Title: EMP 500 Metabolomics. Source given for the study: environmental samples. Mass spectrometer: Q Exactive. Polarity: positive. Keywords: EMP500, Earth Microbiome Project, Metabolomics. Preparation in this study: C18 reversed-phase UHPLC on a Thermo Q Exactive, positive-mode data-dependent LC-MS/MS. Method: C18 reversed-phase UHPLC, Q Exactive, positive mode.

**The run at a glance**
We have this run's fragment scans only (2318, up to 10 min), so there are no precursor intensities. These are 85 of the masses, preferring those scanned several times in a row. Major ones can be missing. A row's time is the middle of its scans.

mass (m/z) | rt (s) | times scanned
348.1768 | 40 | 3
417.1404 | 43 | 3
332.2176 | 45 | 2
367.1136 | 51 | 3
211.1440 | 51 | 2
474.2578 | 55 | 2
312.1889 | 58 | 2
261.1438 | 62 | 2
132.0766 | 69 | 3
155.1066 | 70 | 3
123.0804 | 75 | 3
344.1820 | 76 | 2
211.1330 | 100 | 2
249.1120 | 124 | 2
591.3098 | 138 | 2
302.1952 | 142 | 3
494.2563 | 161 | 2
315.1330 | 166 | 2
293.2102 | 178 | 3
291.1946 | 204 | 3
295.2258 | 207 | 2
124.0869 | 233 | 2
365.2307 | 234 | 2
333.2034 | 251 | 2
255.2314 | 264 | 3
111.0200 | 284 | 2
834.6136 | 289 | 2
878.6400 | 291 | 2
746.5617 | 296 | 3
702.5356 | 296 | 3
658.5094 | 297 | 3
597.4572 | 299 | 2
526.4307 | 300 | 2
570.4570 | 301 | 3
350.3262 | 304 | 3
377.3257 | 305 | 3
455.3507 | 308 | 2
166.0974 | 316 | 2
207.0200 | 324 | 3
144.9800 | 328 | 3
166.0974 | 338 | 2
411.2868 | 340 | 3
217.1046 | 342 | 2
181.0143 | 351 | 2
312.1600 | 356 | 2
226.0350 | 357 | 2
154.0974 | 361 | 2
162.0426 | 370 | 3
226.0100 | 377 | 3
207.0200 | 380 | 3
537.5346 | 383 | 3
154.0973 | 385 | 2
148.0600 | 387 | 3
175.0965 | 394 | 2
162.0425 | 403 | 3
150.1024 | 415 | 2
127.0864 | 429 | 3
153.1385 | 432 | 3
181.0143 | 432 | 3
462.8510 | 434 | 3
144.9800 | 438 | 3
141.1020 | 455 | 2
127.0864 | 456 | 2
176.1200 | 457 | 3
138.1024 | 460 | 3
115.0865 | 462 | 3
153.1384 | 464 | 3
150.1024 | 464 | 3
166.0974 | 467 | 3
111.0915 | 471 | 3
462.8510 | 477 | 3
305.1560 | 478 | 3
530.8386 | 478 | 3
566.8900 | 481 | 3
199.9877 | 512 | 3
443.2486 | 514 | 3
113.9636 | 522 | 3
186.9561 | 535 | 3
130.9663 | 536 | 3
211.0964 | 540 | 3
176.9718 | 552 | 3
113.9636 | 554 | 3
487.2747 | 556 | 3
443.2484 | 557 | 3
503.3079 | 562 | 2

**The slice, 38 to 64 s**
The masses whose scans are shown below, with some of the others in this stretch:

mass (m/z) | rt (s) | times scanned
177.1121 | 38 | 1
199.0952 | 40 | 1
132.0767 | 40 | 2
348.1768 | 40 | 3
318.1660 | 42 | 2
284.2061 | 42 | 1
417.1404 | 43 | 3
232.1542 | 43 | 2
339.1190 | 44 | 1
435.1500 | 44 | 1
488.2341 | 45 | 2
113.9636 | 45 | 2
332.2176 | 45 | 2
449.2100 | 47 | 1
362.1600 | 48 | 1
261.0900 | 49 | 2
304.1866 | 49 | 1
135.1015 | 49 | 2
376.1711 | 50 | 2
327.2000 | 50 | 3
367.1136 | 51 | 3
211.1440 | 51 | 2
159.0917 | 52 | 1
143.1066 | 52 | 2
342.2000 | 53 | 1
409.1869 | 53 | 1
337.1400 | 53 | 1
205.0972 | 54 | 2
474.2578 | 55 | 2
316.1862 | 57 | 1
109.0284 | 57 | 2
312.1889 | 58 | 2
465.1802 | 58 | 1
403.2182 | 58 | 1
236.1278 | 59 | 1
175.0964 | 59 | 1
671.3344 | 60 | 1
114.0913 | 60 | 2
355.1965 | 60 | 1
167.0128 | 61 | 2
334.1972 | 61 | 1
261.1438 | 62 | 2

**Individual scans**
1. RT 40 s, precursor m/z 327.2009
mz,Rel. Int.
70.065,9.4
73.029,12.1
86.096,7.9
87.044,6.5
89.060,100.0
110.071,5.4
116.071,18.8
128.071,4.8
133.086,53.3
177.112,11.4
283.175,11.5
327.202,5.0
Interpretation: Likely heptaethylene glycol, OCCOCCOCCOCCOCCOCCOCCO (C14H30O8, [M+H]+). Confidence 0.80. Likely class: Organooxygen compounds.
Chance of each structure for C14H30O8 [M+H]+: 0.80 heptaethylene glycol, OCCOCCOCCOCCOCCOCCOCCO | 0.20 none of these
Peaks: 73.029 = C3H5O2+ | 87.044 = C4H7O2+ | 89.060 = C4H9O2+ | 133.086 = C6H13O3+ | 177.112 = C8H17O4+ | 283.175 = C12H27O7+ | 327.202 = precursor

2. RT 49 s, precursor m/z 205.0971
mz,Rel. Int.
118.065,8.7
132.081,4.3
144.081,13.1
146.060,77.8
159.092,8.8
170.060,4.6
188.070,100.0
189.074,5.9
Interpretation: [M+H]+ of Tryptophan (C11H12N2O2); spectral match. NC(Cc1c[nH]c2ccccc12)C(=O)O Ambiguous: O=C(O)CNCc1c[nH]c2ccccc12 fits too. Belongs to Organoheterocyclic compounds > Indoles and derivatives.
Peaks: 118.065 = C8H8N+ | 132.081 = C9H10N+ | 144.081 = C10H10N+ | 146.060 = C9H8NO+ | 159.092 = C10H11N2+ | 170.060 = C11H8NO+ | 188.070 = C11H10NO2+

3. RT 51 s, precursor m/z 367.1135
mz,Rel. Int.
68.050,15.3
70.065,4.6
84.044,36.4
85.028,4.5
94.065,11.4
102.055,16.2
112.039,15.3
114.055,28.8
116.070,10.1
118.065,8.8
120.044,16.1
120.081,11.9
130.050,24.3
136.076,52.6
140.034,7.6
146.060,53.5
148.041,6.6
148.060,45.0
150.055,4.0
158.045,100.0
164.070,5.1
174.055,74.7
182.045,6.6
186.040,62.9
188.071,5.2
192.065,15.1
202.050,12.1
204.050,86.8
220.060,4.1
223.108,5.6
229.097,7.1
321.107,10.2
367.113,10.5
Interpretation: Likely formula C16H18N2O8 ([M+H]+, ion C16H19N2O8+). Confidence 0.99. Likely class: Carboxylic acids and derivatives.
Peaks: 68.050 = C4H6N+ | 70.065 = C4H8N+ | 84.044 = C4H6NO+ | 85.028 = C4H5O2+ | 94.065 = C6H8N+ | 102.055 = C4H8NO2+ | 112.039 = C5H6NO2+ | 114.055 = C5H8NO2+ | 116.070 = C5H10NO2+ | 118.065 = C8H8N+ | 120.044 = C7H6NO+ | 120.081 = C8H10N+ | 130.050 = C5H8NO3+ | 136.076 = C8H10NO+ | 140.034 = C6H6NO3+ | 146.060 = C9H8NO+ | 148.060 = C5H10NO4+ | 150.055 = C8H8NO2+ | 158.045 = C6H8NO4+ | 164.070 = C9H10NO2+ | 174.055 = C10H8NO2+ | 182.045 = C8H8NO4+ | 186.040 = C7H8NO5+ | 188.071 = C11H10NO2+ | 192.065 = C10H10NO3+ | 202.050 = C11H8NO3+ | 204.050 = C7H10NO6+ | 220.060 = C11H10NO4+ | 223.108 = C11H15N2O3+ | 229.097 = C13H13N2O2+ | 321.107 = C15H17N2O6+ | 367.113 = precursor

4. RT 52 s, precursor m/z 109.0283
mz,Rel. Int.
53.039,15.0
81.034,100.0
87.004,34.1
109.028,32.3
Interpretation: The ion is C6H5O2+. Confidence 1.00.
Chance of each structure: 0.27 1,4-benzoquinone, O=C1C=CC(=O)C=C1 as [M+H]+ | 0.10 5-Hydroxymethyl-2-furancarboxaldehyde, O=Cc1ccc(CO)o1 as [M+H-H2O]+ | 0.06 1,2-Benzoquinone, O=C1C=CC=CC1=O as [M+H]+ | 0.57 none of these
Peaks: 53.039 = C4H5+ | 81.034 = C5H5O+ | 109.028 = precursor

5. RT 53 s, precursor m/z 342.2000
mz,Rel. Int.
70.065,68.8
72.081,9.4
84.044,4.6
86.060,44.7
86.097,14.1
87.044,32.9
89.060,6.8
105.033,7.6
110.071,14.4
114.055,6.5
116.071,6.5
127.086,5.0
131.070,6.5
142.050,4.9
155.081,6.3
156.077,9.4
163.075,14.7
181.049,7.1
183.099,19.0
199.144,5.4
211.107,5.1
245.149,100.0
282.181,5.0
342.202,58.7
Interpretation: Likely formula C16H27N3O5 ([M+H]+, ion C16H28N3O5+). Confidence 0.95. Likely class: Carboxylic acids and derivatives.
Chance of each structure for C16H27N3O5 [M+H]+: 0.09 CCC(C)C(NC(=O)C1CC(O)CN1C(=O)C1CCCN1)C(=O)O (in silico) | 0.05 CC(C)CC(NC(=O)C1CC(O)CN1C(=O)C1CCCN1)C(=O)O (in silico) | 0.86 none of these
Peaks: 70.065 = C4H8N+ | 72.081 = C4H10N+ | 84.044 = C4H6NO+ | 86.060 = C4H8NO+ | 86.097 = C5H12N+ | 87.044 = C4H7O2+ | 89.060 = C4H9O2+ | 105.033 = C7H5O+ | 110.071 = C5H8N3+ | 114.055 = C5H8NO2+ | 116.071 = C5H10NO2+ | 127.086 = C6H11N2O+ | 131.070 = C6H11O3+ | 142.050 = C6H8NO3+ | 155.081 = C7H11N2O2+ | 156.077 = C6H10N3O2+ | 163.075 = C10H11O2+ | 181.049 = C9H9O4+ | 183.099 = C8H13N3O2+• | 199.144 = C10H19N2O2+ | 211.107 = C10H15N2O3+ | 245.149 = C11H21N2O4+ | 282.181 = C14H24N3O3+ | 342.202 = precursor

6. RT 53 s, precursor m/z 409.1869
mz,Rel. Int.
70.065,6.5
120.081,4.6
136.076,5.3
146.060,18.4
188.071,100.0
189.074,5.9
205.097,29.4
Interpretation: Appears at about the same time as scan 2, and together they fit one molecule, C11H12N2O2, as [M+H]+ there and [2M+H]+ here. So this ion is probably C22H25N4O4+.
Peaks: 70.065 = C4H8N+ | 120.081 = C8H10N+ | 136.076 = C8H10NO+ | 146.060 = C9H8NO+ | 188.071 = C11H10NO2+ | 205.097 = C11H13N2O2+

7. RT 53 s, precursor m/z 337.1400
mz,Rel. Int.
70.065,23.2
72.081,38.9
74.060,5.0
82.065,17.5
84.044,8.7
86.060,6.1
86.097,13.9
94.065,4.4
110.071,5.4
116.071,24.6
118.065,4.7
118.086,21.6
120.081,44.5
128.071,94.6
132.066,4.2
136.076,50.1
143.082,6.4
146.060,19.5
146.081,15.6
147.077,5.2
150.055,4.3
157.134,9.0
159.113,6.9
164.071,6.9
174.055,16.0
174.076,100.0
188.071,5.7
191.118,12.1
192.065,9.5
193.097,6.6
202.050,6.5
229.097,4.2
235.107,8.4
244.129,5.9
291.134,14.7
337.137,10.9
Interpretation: Likely formula C16H20N2O6 ([M+H]+, ion C16H21N2O6+). Confidence 0.92.
Peaks: 70.065 = C4H8N+ | 72.081 = C4H10N+ | 74.060 = C3H8NO+ | 82.065 = C5H8N+ | 84.044 = C4H6NO+ | 86.060 = C4H8NO+ | 86.097 = C5H12N+ | 94.065 = C6H8N+ | 116.071 = C5H10NO2+ | 118.065 = C8H8N+ | 118.086 = C5H12NO2+ | 120.081 = C8H10N+ | 128.071 = C6H10NO2+ | 132.066 = C5H10NO3+ | 136.076 = C8H10NO+ | 143.082 = C6H11N2O2+ | 146.060 = C9H8NO+ | 146.081 = C6H12NO3+ | 147.077 = C5H11N2O3+ | 150.055 = C8H8NO2+ | 157.134 = C8H17N2O+ | 159.113 = C7H15N2O2+ | 164.071 = C9H10NO2+ | 174.055 = C10H8NO2+ | 174.076 = C7H12NO4+ | 188.071 = C11H10NO2+ | 191.118 = C11H15N2O+ | 192.065 = C10H10NO3+ | 193.097 = C10H13N2O2+ | 202.050 = C11H8NO3+ | 229.097 = C13H13N2O2+ | 235.107 = C12H15N2O3+ | 291.134 = C15H19N2O4+ | 337.137 = precursor

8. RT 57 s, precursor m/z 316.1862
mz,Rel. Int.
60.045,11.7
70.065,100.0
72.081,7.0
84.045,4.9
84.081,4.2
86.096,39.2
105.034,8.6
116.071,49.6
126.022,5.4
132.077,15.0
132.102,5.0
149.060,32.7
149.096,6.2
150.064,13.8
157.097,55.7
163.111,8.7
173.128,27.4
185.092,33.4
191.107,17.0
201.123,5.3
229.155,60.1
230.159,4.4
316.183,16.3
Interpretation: [M+H]+ of C14H25N3O5; a weak lead is Ser-Pro-Ile, CCC(C)C(NC(=O)C1CCCN1C(=O)C(N)CO)C(=O)O or something close to it. Confidence 0.52.
Peaks: 60.045 = C2H6NO+ | 70.065 = C4H8N+ | 72.081 = C4H10N+ | 84.045 = C4H6NO+ | 84.081 = C5H10N+ | 86.096 = C5H12N+ | 105.034 = C7H5O+ | 116.071 = C5H10NO2+ | 132.077 = C4H10N3O2+ | 132.102 = C6H14NO2+ | 149.060 = C9H9O2+ | 149.096 = C10H13O+ | 157.097 = C7H13N2O2+ | 163.111 = C11H15O+ | 173.128 = C8H17N2O2+ | 185.092 = C8H13N2O3+ | 191.107 = C12H15O2+ | 201.123 = C9H17N2O3+ | 229.155 = C11H21N2O3+

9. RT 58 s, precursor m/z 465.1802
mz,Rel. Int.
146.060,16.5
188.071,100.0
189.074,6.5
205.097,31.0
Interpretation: Ion formula probably C21H29N4O6S+. Confidence 0.61.
Chance of each structure for C21H28N4O6S [M+H]+: 0.15 CSCCC(NC(=O)C(N)CCC(=O)O)C(=O)NC(Cc1c[nH]c2ccccc12)C(=O)O | 0.10 CSCCC(N)C(=O)NC(CCC(=O)O)C(=O)NC(Cc1c[nH]c2ccccc12)C(=O)O | 0.75 none of these
Peaks: 146.060 = C9H8NO+ | 188.071 = C11H10NO2+ | 205.097 = C11H13N2O2+

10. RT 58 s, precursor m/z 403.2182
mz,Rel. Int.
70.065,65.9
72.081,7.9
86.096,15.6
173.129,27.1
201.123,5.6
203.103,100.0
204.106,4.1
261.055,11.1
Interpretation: Ion formula probably C17H31N4O7+. Confidence 0.79.
Chance of each structure for C17H30N4O7 [M+H]+: 0.04 CCC(C)C(NC(=O)C(N)CO)C(=O)N1CCCC1C(=O)NC(CO)C(=O)O (in silico) | 0.04 CC(C)CC(NC(=O)C(N)CO)C(=O)N1CCCC1C(=O)NC(CO)C(=O)O (in silico) | 0.03 CC(C)CC(N)C(=O)NC(CO)C(=O)N1CCCC1C(=O)NC(CO)C(=O)O (in silico) | 0.89 none of these
Peaks: 70.065 = C4H8N+ | 72.081 = C4H10N+ | 86.096 = C5H12N+ | 173.129 = C8H17N2O2+ | 201.123 = C9H17N2O3+ | 203.103 = C8H15N2O4+

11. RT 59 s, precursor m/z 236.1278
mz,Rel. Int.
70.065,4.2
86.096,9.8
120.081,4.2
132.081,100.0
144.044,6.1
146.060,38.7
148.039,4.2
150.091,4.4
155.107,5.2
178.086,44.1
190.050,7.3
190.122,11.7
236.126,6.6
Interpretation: Likely formula C13H17NO3 ([M+H]+, ion C13H18NO3+). Confidence 0.94. Likely class: Carboxylic acids and derivatives.
Chance of each structure for C13H17NO3 [M+H]+: 0.50 2-(3-oxobutylamino)-3-phenylpropanoic acid, CC(=O)CCNC(Cc1ccccc1)C(=O)O | 0.50 none of these
Peaks: 70.065 = C4H8N+ | 86.096 = C5H12N+ | 120.081 = C8H10N+ | 132.081 = C9H10N+ | 146.060 = C9H8NO+ | 148.039 = C8H6NO2+ | 150.091 = C9H12NO+ | 155.107 = C9H15O2+ | 178.086 = C10H12NO2+ | 190.122 = C12H16NO+ | 236.126 = precursor

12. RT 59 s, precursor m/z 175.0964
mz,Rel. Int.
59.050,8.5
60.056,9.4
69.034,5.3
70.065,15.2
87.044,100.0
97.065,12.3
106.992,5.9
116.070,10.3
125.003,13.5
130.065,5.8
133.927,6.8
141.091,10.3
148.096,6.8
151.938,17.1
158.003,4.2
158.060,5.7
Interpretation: Fragments with one fitting formula: 141.091 C8H13O2+, 130.065 C9H8N+, 116.070 C5H10NO2+, 87.044 C4H7O2+, 70.065 C4H8N+, 69.034 C4H5O+, 59.050 C3H7O+. No formula scored well. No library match.

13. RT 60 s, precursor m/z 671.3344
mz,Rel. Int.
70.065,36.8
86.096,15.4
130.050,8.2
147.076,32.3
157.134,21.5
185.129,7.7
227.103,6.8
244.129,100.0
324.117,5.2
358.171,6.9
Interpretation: Fragments with one fitting formula: 157.134 C8H17N2O+, 147.076 C5H11N2O3+, 130.050 C5H8NO3+, 86.096 C5H12N+, 70.065 C4H8N+. No formula scored well. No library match.

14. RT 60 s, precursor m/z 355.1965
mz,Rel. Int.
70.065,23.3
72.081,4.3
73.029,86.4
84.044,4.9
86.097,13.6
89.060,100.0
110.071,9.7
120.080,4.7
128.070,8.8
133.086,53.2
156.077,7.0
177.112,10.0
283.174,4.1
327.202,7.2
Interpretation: Fragments with one fitting formula: 89.060 C4H9O2+, 86.097 C5H12N+, 73.029 C3H5O2+, 70.065 C4H8N+. Formula candidates: C16H27N4O5+, score 0.21. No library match.

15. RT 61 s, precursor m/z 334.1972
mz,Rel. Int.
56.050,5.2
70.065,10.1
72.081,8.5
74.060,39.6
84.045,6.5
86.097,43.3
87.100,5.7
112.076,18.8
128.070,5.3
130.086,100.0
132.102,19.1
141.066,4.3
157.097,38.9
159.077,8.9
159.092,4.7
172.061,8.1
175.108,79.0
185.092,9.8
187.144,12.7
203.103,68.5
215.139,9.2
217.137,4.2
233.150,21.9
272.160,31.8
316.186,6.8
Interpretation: [M+H]+ of C14H27N3O6; a weak lead is Thr-Thr-Leu, CC(C)CC(NC(=O)C(NC(=O)C(N)C(C)O)C(C)O)C(=O)O or something close to it. Confidence 0.50.
Chance of each structure for C14H27N3O6 [M+H]+: 0.18 Thr-Thr-Leu, CC(C)CC(NC(=O)C(NC(=O)C(N)C(C)O)C(C)O)C(=O)O | 0.07 Thr-Thr-Ile, CCC(C)C(NC(=O)C(NC(=O)C(N)C(C)O)C(C)O)C(=O)O | 0.75 none of these
Peaks: 56.050 = C3H6N+ | 70.065 = C4H8N+ | 72.081 = C4H10N+ | 74.060 = C3H8NO+ | 84.045 = C4H6NO+ | 86.097 = C5H12N+ | 112.076 = C6H10NO+ | 128.070 = C6H10NO2+ | 130.086 = C6H12NO2+ | 132.102 = C6H14NO2+ | 141.066 = C6H9N2O2+ | 157.097 = C7H13N2O2+ | 159.077 = C6H11N2O3+ | 159.092 = C10H11N2+ | 172.061 = C7H10NO4+ | 175.108 = C7H15N2O3+ | 185.092 = C8H13N2O3+ | 187.144 = C9H19N2O2+ | 203.103 = C8H15N2O4+ | 215.139 = C10H19N2O3+ | 233.150 = C10H21N2O4+ | 272.160 = C12H22N3O4+ | 316.186 = C14H26N3O5+

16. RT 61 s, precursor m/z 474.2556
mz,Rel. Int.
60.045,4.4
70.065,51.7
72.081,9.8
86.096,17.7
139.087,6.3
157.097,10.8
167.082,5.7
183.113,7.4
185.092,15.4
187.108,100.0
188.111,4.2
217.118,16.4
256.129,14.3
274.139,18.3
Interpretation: Likely formula C20H35N5O8 ([M+H]+, ion C20H36N5O8+). Confidence 0.94. Likely class: Polypeptides.
Peaks: 60.045 = C2H6NO+ | 70.065 = C4H8N+ | 72.081 = C4H10N+ | 86.096 = C5H12N+ | 139.087 = C7H11N2O+ | 157.097 = C7H13N2O2+ | 167.082 = C8H11N2O2+ | 183.113 = C9H15N2O2+ | 185.092 = C8H13N2O3+ | 187.108 = C8H15N2O3+ | 217.118 = C9H17N2O4+ | 256.129 = C11H18N3O4+ | 274.139 = C11H20N3O5+

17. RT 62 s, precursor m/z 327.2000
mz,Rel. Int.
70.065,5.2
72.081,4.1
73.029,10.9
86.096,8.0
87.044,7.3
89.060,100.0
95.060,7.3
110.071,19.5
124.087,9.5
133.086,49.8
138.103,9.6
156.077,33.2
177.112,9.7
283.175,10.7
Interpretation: Likely heptaethylene glycol, OCCOCCOCCOCCOCCOCCOCCO (C14H30O8, [M+H]+). This scan alone may not settle the call. Confidence 0.82.
Chance of each structure for C14H30O8 [M+H]+: 0.82 heptaethylene glycol, OCCOCCOCCOCCOCCOCCOCCO | 0.18 none of these
Peaks: 73.029 = C3H5O2+ | 87.044 = C4H7O2+ | 89.060 = C4H9O2+ | 133.086 = C6H13O3+ | 177.112 = C8H17O4+ | 283.175 = C12H27O7+

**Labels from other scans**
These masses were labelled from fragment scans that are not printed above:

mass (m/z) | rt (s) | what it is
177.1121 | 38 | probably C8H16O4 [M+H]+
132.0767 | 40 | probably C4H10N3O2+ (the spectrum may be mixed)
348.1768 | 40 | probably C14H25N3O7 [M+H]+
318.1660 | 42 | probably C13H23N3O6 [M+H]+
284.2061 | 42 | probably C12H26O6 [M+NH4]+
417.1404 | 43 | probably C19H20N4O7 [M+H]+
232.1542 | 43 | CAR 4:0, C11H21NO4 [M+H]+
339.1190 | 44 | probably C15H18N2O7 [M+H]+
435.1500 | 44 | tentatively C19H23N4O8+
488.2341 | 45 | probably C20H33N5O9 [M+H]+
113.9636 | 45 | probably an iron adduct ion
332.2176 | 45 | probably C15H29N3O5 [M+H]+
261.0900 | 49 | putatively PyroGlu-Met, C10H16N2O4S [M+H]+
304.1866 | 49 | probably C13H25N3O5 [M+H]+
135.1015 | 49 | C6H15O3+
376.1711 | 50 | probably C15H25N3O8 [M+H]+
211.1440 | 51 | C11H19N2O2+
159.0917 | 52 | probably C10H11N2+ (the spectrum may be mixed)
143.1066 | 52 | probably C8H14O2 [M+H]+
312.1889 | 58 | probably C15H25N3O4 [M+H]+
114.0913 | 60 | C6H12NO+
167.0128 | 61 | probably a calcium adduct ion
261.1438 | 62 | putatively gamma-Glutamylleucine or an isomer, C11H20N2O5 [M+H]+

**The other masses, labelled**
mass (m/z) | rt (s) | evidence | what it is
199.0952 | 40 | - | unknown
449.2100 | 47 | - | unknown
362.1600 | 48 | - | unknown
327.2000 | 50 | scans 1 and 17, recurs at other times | likely heptaethylene glycol, C14H30O8 [M+H]+, usually a lab contaminant (perhaps background, or a peak's tail)
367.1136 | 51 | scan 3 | probably C16H18N2O8 [M+H]+
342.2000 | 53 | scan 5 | probably C16H27N3O5 [M+H]+
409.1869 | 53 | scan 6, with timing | probably [2M+H]+ of the molecule that gives 205.0972 (putatively Tryptophan or an isomer)
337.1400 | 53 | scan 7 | probably C16H20N2O6 [M+H]+
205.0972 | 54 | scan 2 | putatively Tryptophan or an isomer, C11H12N2O2 [M+H]+
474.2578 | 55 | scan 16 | probably C20H35N5O8 [M+H]+
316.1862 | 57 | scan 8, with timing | tentatively Ser-Pro-Ile or an isomer, C14H25N3O5 [M+H]+, though it may just be [M+H-H2O]+ of the molecule that gives 334.1972 (tentatively Thr-Thr-Leu or an isomer)
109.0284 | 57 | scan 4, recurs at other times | C6H5O2+ (perhaps background, or a peak's tail)
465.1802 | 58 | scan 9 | tentatively C21H29N4O6S+
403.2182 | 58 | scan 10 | tentatively C17H31N4O7+
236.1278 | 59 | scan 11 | probably C13H17NO3 [M+H]+
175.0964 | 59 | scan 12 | unknown
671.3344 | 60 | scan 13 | unknown
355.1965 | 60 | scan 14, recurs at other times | unknown (perhaps background, or a peak's tail)
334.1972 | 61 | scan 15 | tentatively Thr-Thr-Leu or an isomer, C14H27N3O6 [M+H]+

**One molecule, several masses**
- At 54 s, 2 masses probably come from one molecule, putatively Tryptophan or an isomer (C11H12N2O2): 205.0972 [M+H]+ and 409.1869 [2M+H]+.